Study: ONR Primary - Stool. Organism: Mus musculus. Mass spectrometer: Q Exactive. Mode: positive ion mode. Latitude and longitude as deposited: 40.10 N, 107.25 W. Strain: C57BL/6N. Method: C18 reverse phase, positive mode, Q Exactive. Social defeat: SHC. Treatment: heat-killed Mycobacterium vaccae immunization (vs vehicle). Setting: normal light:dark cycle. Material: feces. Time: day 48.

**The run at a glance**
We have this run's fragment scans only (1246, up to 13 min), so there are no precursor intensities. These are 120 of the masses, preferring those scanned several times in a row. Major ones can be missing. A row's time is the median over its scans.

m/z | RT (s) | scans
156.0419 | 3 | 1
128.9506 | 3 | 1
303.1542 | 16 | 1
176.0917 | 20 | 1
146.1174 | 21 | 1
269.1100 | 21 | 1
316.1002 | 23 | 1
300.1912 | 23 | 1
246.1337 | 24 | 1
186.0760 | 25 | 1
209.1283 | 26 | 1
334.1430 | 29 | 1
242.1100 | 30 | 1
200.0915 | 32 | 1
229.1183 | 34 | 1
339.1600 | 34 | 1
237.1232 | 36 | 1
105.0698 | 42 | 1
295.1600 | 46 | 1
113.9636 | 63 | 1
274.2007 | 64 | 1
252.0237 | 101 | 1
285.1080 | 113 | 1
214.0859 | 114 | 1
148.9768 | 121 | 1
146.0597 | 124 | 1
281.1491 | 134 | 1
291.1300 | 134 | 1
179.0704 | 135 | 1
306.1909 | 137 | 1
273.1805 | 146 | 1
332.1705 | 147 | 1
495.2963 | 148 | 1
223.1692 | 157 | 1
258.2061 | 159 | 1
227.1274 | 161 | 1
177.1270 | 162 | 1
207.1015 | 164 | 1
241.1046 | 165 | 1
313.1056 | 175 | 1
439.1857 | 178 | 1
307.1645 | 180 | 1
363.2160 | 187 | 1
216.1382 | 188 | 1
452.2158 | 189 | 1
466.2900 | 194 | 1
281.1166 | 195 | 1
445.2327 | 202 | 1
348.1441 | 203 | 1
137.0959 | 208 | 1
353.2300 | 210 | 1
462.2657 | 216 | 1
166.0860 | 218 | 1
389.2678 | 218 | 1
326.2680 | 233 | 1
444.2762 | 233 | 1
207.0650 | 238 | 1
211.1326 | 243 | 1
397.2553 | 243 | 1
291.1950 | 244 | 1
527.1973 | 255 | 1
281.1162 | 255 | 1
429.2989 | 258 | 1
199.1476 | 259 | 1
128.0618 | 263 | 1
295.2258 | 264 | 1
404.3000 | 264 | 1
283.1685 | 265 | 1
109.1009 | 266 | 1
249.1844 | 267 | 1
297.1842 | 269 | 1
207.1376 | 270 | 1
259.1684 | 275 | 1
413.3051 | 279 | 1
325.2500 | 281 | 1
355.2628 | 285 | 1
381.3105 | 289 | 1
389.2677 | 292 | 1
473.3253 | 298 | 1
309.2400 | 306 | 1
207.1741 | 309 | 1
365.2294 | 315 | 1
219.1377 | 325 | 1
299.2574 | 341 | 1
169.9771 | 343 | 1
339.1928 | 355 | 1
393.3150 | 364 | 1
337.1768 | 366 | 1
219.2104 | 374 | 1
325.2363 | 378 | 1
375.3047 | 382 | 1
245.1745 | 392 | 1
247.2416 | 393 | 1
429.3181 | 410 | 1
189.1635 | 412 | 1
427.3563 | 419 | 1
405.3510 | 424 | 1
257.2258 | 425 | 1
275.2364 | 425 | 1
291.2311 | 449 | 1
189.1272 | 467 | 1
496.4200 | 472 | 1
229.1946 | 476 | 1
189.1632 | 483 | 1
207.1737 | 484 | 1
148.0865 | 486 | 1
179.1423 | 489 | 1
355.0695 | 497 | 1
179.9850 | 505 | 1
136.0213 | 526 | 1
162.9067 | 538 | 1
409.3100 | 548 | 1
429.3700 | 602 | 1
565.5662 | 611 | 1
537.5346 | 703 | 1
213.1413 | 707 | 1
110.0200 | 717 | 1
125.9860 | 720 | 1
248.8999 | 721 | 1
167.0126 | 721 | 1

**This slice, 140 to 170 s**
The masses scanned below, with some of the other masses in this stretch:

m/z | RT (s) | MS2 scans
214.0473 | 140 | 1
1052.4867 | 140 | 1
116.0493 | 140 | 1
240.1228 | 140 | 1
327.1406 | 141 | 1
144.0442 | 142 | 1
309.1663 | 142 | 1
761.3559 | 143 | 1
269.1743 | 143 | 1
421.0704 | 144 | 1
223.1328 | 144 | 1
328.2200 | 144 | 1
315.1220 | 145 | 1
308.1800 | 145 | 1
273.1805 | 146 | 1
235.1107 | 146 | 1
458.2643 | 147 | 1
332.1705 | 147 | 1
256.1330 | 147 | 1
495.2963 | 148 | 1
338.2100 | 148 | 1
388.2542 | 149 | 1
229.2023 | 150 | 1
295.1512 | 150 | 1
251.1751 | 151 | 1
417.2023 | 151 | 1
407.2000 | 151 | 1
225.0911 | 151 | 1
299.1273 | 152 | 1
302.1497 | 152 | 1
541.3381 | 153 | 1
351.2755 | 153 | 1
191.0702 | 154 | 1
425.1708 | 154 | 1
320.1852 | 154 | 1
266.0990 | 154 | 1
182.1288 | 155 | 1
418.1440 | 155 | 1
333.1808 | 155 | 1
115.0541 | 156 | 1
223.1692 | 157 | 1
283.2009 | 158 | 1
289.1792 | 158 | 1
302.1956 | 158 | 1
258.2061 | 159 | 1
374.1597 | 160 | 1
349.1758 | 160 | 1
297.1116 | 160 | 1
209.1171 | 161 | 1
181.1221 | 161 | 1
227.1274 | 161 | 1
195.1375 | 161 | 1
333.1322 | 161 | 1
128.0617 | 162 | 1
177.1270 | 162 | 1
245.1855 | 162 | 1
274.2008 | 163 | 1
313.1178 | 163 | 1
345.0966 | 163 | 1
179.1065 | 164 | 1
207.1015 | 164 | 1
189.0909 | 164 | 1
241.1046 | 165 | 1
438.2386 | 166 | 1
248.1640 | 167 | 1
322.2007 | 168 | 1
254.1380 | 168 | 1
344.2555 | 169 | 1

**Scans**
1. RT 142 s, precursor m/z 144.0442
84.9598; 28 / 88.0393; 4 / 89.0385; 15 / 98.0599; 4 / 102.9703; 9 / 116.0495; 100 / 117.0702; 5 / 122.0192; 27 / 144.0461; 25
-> Composition C9H6NO+; not identified further. Confidence 0.91.

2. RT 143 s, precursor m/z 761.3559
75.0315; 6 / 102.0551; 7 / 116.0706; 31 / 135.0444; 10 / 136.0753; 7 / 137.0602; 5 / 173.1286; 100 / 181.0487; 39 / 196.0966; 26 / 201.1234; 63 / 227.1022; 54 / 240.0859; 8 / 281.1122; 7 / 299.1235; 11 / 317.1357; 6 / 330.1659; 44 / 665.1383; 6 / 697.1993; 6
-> Fragments with one fitting formula: 173.1286 C8H17N2O2+, 137.0602 C8H9O2+, 116.0706 C5H10NO2+, 102.0551 C4H8NO2+.

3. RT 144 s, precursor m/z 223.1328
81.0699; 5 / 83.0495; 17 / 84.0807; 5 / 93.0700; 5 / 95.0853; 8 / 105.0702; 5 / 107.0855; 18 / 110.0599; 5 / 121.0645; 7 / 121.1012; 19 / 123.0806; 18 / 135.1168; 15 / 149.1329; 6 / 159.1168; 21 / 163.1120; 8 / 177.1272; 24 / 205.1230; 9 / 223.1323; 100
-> Mass differences fit H2O to 205.1230, CH2O2 to 177.1272, C2H4O2 to 163.1120, CH2O2 + H2O to 159.1168. Fragments with one fitting formula: 159.1168 C12H15+, 123.0806 C8H11O+, 121.1012 C9H13+, 107.0855 C8H11+, 83.0495 C5H7O+.

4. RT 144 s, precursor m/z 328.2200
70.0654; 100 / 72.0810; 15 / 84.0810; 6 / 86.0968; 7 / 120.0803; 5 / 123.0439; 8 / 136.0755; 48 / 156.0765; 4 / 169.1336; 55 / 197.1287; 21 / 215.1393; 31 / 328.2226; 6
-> Fragment formulas: 215.1393 C10H19N2O3+, 197.1287 C10H17N2O2+, 169.1336 C9H17N2O+, 136.0755 C8H10NO+, 72.0810 C4H10N+, 70.0654 C4H8N+. Ion C16H30N3O4+, likely [M+H]+ of C16H29N3O4; structure open. Confidence 0.71.
Candidates for C16H29N3O4 [M+H]+, with the chance of each:
CCC(C)C(NC(=O)C1CCCN1C(=O)C(N)C(C)C)C(=O)O: 0.05
Diprotin B, CC(C)CC(NC(=O)C1CCCN1C(=O)C(N)C(C)C)C(=O)O: 0.05
Ile-Pro-Val, CCC(C)C(N)C(=O)N1CCCC1C(=O)NC(C(=O)O)C(C)C: 0.05
other: 0.85

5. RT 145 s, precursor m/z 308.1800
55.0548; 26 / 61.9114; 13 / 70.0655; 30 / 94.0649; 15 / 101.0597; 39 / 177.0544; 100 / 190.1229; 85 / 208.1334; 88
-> Fragments with one fitting formula: 101.0597 C5H9O2+, 94.0649 C6H8N+, 70.0655 C4H8N+, 55.0548 C4H7+.

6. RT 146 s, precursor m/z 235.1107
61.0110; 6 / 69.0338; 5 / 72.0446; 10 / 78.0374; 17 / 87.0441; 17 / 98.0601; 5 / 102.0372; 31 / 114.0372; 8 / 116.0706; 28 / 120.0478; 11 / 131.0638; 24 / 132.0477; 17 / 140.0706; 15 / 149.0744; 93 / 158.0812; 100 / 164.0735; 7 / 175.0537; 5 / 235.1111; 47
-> Ion C9H19N2O3S+, likely [M+H]+ of C9H18N2O3S; structure open. Confidence 0.95.
Candidates for C9H18N2O3S [M+H]+, with the chance of each:
CC(O)CC(=O)NCCC(=O)NCCS (in silico): 0.13
other: 0.87

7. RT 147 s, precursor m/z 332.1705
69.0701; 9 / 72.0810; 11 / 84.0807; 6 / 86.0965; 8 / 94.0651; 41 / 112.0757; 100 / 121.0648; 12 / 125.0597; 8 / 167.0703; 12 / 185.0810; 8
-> Fragment formulas: 167.0703 C9H11O3+, 121.0648 C8H9O+, 112.0757 C6H10NO+, 94.0651 C6H8N+, 72.0810 C4H10N+, 69.0701 C5H9+. Best ion formula, uncertain: C15H26NO7+. Confidence 0.68.

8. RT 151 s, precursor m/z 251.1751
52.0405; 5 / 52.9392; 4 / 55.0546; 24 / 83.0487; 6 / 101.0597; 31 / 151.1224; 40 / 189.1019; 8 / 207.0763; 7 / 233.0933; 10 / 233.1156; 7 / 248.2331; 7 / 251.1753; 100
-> Composition C14H23N2O2+; not identified further. Confidence 0.99.

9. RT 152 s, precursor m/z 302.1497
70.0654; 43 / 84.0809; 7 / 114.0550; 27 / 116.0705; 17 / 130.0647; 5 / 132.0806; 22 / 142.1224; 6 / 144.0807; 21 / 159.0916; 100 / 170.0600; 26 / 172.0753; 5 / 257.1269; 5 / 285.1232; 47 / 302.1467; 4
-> Assigned product ions: 285.1232 C16H17N2O3+, 170.0600 C11H8NO+, 159.0916 C10H11N2+, 144.0807 C10H10N+, 132.0806 C9H10N+. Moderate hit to trp-pro, NC(Cc1c[nH]c2ccccc12)C(=O)N1CCCC1C(=O)O; C16H19N3O3 as [M+H]+. The formula is firmer than the structure. Belongs to Organic acids and derivatives > Carboxylic acids and derivatives.

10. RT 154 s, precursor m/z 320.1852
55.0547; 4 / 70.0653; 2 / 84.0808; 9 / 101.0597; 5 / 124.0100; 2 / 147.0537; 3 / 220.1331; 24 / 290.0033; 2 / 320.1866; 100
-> Assigned product ions: 220.1331 C13H18NO2+, 101.0597 C5H9O2+, 84.0808 C5H10N+, 70.0653 C4H8N+, 55.0547 C4H7+. Composition C18H26NO4+; not identified further. Confidence 0.98.

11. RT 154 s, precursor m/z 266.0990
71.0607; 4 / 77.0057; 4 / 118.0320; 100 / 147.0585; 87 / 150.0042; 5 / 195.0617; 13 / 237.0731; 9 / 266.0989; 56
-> Ion C9H20N3O2S2+, likely [M+H]+ of C9H19N3O2S2; structure open. Confidence 0.95. Class: Carboxylic acids and derivatives.
Candidates for C9H19N3O2S2 [M+H]+, with the chance of each:
CC(=O)NCCSSCCNC(=O)CCN (in silico): 0.21
other: 0.79

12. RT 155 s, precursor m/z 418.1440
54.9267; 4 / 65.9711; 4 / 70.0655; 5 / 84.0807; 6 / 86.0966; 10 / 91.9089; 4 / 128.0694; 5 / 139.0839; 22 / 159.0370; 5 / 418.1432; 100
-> Fragments with one fitting formula: 86.0966 C5H12N+, 84.0807 C5H10N+, 70.0655 C4H8N+.

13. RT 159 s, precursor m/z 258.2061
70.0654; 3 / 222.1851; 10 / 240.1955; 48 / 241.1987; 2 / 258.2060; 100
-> Ion C14H28NO3+, likely [M+H]+ of C14H27NO3; structure open. Confidence 0.95.
Candidates for C14H27NO3 [M+H]+, with the chance of each:
CC1NC(CCCCCCCC(=O)O)CCC1O: 0.21
other: 0.79

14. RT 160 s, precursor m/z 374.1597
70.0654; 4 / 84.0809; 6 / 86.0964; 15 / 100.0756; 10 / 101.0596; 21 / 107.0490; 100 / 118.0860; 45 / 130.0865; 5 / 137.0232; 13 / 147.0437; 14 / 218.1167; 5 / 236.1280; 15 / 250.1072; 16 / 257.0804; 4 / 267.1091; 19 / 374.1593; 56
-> Best ion formula, uncertain: C20H24NO6+. Confidence 0.68.
Candidates for C20H23NO6 [M+H]+, with the chance of each:
O=C(O)CCCCNC(Cc1ccc(O)cc1)C(=O)c1ccc(O)cc1O (in silico): 0.12
other: 0.88

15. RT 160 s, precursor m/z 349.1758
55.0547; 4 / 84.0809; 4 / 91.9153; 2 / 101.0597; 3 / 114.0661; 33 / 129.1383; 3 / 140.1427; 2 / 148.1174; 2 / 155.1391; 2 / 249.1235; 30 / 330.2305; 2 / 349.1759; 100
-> Best ion formula, uncertain: C18H25N2O5+. A better scan would help confirm this. Confidence 0.89.
Candidates for C18H24N2O5 [M+H]+, with the chance of each:
Enalaprilat, CC(NC(CCc1ccccc1)C(=O)O)C(=O)N1CCCC1C(=O)O: 0.19
Funebrine, CC1OC(=O)C(N=Cc2ccc(CO)n2C2C(=O)OC(C)C2C)C1C: 0.05
other: 0.76

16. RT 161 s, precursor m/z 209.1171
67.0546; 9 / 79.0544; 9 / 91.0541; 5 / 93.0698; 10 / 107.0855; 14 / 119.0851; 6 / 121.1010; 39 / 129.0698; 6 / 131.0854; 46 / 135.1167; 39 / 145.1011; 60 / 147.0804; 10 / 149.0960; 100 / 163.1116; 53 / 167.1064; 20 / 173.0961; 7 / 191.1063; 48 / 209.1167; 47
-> Mass differences fit H2O to 191.1063, CH2O2 to 163.1116, C2H4O2 to 149.0960, CH2O2 + H2O to 145.1011. Fragments: 163.1116 C11H15O+, 149.0960 C10H13O+, 145.1011 C11H13+. [M+H-H2O]+ of C12H18O4; a weak lead is 12-hydroxyjasmonic acid, O=C(O)CC1CCC(=O)C1CC=CCCO or something close to it. Confidence 0.63.
Candidates for C12H18O4 [M+H-H2O]+, with the chance of each:
12-hydroxyjasmonic acid, O=C(O)CC1CCC(=O)C1CC=CCCO: 0.22
4'-hydroxyjasmonic acid, CC(O)C=CCC1C(=O)CCC1CC(=O)O: 0.06
other: 0.72

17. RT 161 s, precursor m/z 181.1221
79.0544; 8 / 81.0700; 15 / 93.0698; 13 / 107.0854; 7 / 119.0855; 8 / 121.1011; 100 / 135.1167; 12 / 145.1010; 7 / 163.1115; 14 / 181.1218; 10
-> Composition C11H17O2+; not identified further. Possibly formed in the source. Confidence 1.00.

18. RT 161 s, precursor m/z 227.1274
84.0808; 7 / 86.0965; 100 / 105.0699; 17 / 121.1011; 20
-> Fragments with one fitting formula: 121.1011 C9H13+, 105.0699 C8H9+, 86.0965 C5H12N+, 84.0808 C5H10N+.

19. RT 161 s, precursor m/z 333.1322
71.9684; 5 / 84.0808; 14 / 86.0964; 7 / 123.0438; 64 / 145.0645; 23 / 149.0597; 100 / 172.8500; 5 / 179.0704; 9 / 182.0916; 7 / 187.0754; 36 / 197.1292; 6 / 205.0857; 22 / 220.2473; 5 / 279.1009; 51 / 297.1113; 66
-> Mass differences fit 2 H2O to 297.1113, 3 H2O to 279.1009, C6H10O4 to 187.0754. Fragments with one fitting formula: 123.0438 C7H7O2+, 86.0964 C5H12N+, 84.0808 C5H10N+.

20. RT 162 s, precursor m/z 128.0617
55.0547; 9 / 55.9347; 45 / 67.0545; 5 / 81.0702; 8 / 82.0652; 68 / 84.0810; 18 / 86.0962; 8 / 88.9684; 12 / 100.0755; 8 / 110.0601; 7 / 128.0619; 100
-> Reads as inorganic or metal-containing ion. A better scan would help confirm this. Confidence 0.78.

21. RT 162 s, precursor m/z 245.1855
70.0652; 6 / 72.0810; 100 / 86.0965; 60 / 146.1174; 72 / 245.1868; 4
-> Assigned product ions: 146.1174 C7H16NO2+, 86.0965 C5H12N+, 72.0810 C4H10N+. Ion C12H25N2O3+, likely [M+H]+ of C12H24N2O3; structure open. Confidence 1.00. Class: Carboxylic acids and derivatives.

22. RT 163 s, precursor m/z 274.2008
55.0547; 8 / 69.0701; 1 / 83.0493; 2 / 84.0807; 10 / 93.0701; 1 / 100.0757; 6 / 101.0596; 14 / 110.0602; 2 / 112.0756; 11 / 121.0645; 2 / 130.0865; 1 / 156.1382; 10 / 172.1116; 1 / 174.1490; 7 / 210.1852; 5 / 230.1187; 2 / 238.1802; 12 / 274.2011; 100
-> Ion C14H28NO4+, likely [M+H]+ of C14H27NO4; structure open. Confidence 0.98. Class: Fatty Acyls.
Candidates for C14H27NO4 [M+H]+, with the chance of each:
O=C(O)CCCCCCCCNCCCCC(=O)O (in silico): 0.16
other: 0.84

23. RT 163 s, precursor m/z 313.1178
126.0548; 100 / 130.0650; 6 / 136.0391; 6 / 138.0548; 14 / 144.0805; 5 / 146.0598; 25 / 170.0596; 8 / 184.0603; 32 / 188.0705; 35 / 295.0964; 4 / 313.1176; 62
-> Assigned product ions: 188.0705 C11H10NO2+, 126.0548 C6H8NO2+. Tentatively Calipyridone C, Cc1cc(O)cc(=O)n1C(Cc1c[nH]c2ccccc12)C(=O)O (C17H16N2O4, [M+H]+). Confidence 0.52.
Candidates for C17H16N2O4 [M+H]+, with the chance of each:
Calipyridone C, Cc1cc(O)cc(=O)n1C(Cc1c[nH]c2ccccc12)C(=O)O: 0.52
other: 0.48

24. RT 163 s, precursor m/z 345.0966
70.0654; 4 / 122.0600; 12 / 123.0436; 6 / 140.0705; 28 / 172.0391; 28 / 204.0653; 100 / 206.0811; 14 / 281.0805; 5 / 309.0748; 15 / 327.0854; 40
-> Mass differences fit H2O to 327.0854, 2 H2O to 309.0748. Composition C18H17O7+; not identified further. A better scan would help confirm this. Some main peaks are unassigned, so the spectrum may be mixed.

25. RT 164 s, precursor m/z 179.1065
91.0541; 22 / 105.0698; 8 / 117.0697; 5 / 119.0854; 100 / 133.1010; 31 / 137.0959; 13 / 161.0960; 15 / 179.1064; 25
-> Level 3: related to the [M+H-H2O]+ ion of 3-hydroxy-4,6-nonadienoic acid, CCC=CC=CC(O)CC(=O)O, with +C2H2 (+26.0157 Da). 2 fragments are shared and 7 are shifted. Ion formula C11H15O2+. Probably C2H2 more (two carbons and a double bond); the site is not known. The scaffold is a hypothesis.

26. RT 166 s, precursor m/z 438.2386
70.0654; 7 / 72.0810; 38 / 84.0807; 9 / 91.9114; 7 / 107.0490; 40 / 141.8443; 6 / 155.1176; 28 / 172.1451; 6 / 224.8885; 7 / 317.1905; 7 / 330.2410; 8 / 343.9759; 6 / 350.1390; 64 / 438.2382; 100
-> [M+H]+ of C25H31N3O4; a weak lead is Lunarine, O=C1CCC23C=CC(=O)NCCCCNCCCNC(=O)C=Cc4ccc(c2c4)OC3C1 or something close to it. A better scan would help confirm this. Confidence 0.53.
Candidates for C25H31N3O4 [M+H]+, with the chance of each:
Lunarine, O=C1CCC23C=CC(=O)NCCCCNCCCNC(=O)C=Cc4ccc(c2c4)OC3C1: 0.27
O=C1CCC23C=CC(=O)NCCCNCCCCNC(=O)C=Cc4ccc(c2c4)OC3C1: 0.08
other: 0.65

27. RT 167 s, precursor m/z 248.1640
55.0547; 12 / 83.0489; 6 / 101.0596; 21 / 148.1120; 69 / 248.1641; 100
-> Composition C15H22NO2+; not identified further. Confidence 1.00.

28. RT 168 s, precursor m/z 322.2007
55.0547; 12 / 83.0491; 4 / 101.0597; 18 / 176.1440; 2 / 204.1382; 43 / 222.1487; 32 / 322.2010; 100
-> Composition C18H28NO4+; not identified further. Confidence 1.00.

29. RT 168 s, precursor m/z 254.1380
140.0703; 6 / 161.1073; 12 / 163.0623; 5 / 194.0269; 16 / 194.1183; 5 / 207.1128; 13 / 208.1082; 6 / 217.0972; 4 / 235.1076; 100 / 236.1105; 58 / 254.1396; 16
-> Best ion formula, uncertain: C13H20NO4+. This ion alone may not settle the call. Some main peaks are unassigned, so the spectrum may be mixed.

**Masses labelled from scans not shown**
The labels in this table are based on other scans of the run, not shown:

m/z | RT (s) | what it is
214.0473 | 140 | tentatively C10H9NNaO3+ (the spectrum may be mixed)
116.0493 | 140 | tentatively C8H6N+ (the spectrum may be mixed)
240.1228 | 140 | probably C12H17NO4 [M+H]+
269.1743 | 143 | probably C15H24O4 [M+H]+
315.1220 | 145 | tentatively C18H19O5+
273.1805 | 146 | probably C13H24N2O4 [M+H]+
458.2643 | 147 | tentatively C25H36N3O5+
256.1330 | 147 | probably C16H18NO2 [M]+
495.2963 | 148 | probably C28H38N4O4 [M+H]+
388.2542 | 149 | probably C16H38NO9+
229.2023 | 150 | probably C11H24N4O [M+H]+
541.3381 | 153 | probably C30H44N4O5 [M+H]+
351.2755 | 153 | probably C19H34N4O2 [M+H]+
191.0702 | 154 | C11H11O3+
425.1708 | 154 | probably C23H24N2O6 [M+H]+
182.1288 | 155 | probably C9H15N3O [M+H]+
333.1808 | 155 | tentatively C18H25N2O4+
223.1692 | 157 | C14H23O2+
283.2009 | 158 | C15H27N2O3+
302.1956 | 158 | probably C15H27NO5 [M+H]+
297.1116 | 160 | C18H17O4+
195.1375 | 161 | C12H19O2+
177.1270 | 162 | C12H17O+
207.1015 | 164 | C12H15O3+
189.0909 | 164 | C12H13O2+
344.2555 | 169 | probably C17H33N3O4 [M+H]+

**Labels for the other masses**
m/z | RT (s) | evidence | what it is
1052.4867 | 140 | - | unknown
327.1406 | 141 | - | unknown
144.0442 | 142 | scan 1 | C9H6NO+
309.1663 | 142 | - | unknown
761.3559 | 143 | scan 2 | unknown
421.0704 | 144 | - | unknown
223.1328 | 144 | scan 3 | unknown
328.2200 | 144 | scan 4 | probably C16H29N3O4 [M+H]+
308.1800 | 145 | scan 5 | unknown
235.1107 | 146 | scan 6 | probably C9H18N2O3S [M+H]+
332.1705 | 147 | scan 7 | tentatively C15H26NO7+
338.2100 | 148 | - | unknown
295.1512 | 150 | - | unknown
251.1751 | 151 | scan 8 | C14H23N2O2+
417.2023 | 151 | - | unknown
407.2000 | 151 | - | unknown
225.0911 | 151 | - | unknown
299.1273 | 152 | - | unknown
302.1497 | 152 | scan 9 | tentatively trp-pro or an isomer, C16H19N3O3 [M+H]+
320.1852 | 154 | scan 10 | C18H26NO4+
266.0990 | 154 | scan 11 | probably C9H19N3O2S2 [M+H]+
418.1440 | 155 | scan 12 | unknown
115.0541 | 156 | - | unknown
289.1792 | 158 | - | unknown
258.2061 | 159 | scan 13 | probably C14H27NO3 [M+H]+
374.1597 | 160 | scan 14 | tentatively C20H24NO6+
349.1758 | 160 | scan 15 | tentatively C18H25N2O5+
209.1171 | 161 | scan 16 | tentatively 12-hydroxyjasmonic acid or an isomer, C12H18O4 [M+H-H2O]+
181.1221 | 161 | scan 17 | C11H17O2+
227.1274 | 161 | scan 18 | unknown
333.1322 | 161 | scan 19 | unknown
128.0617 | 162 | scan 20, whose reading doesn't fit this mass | unknown
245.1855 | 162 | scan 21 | probably C12H24N2O3 [M+H]+
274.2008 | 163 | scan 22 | probably C14H27NO4 [M+H]+
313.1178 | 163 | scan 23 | tentatively Calipyridone C, C17H16N2O4 [M+H]+
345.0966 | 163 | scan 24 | probably C18H17O7+ (the spectrum may be mixed)
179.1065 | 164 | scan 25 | C11H15O2+
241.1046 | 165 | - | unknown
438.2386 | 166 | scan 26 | tentatively Lunarine or an isomer, C25H31N3O4 [M+H]+
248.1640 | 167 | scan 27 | C15H22NO2+
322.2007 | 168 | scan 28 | C18H28NO4+
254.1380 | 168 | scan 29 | tentatively C13H20NO4+ (the spectrum may be mixed)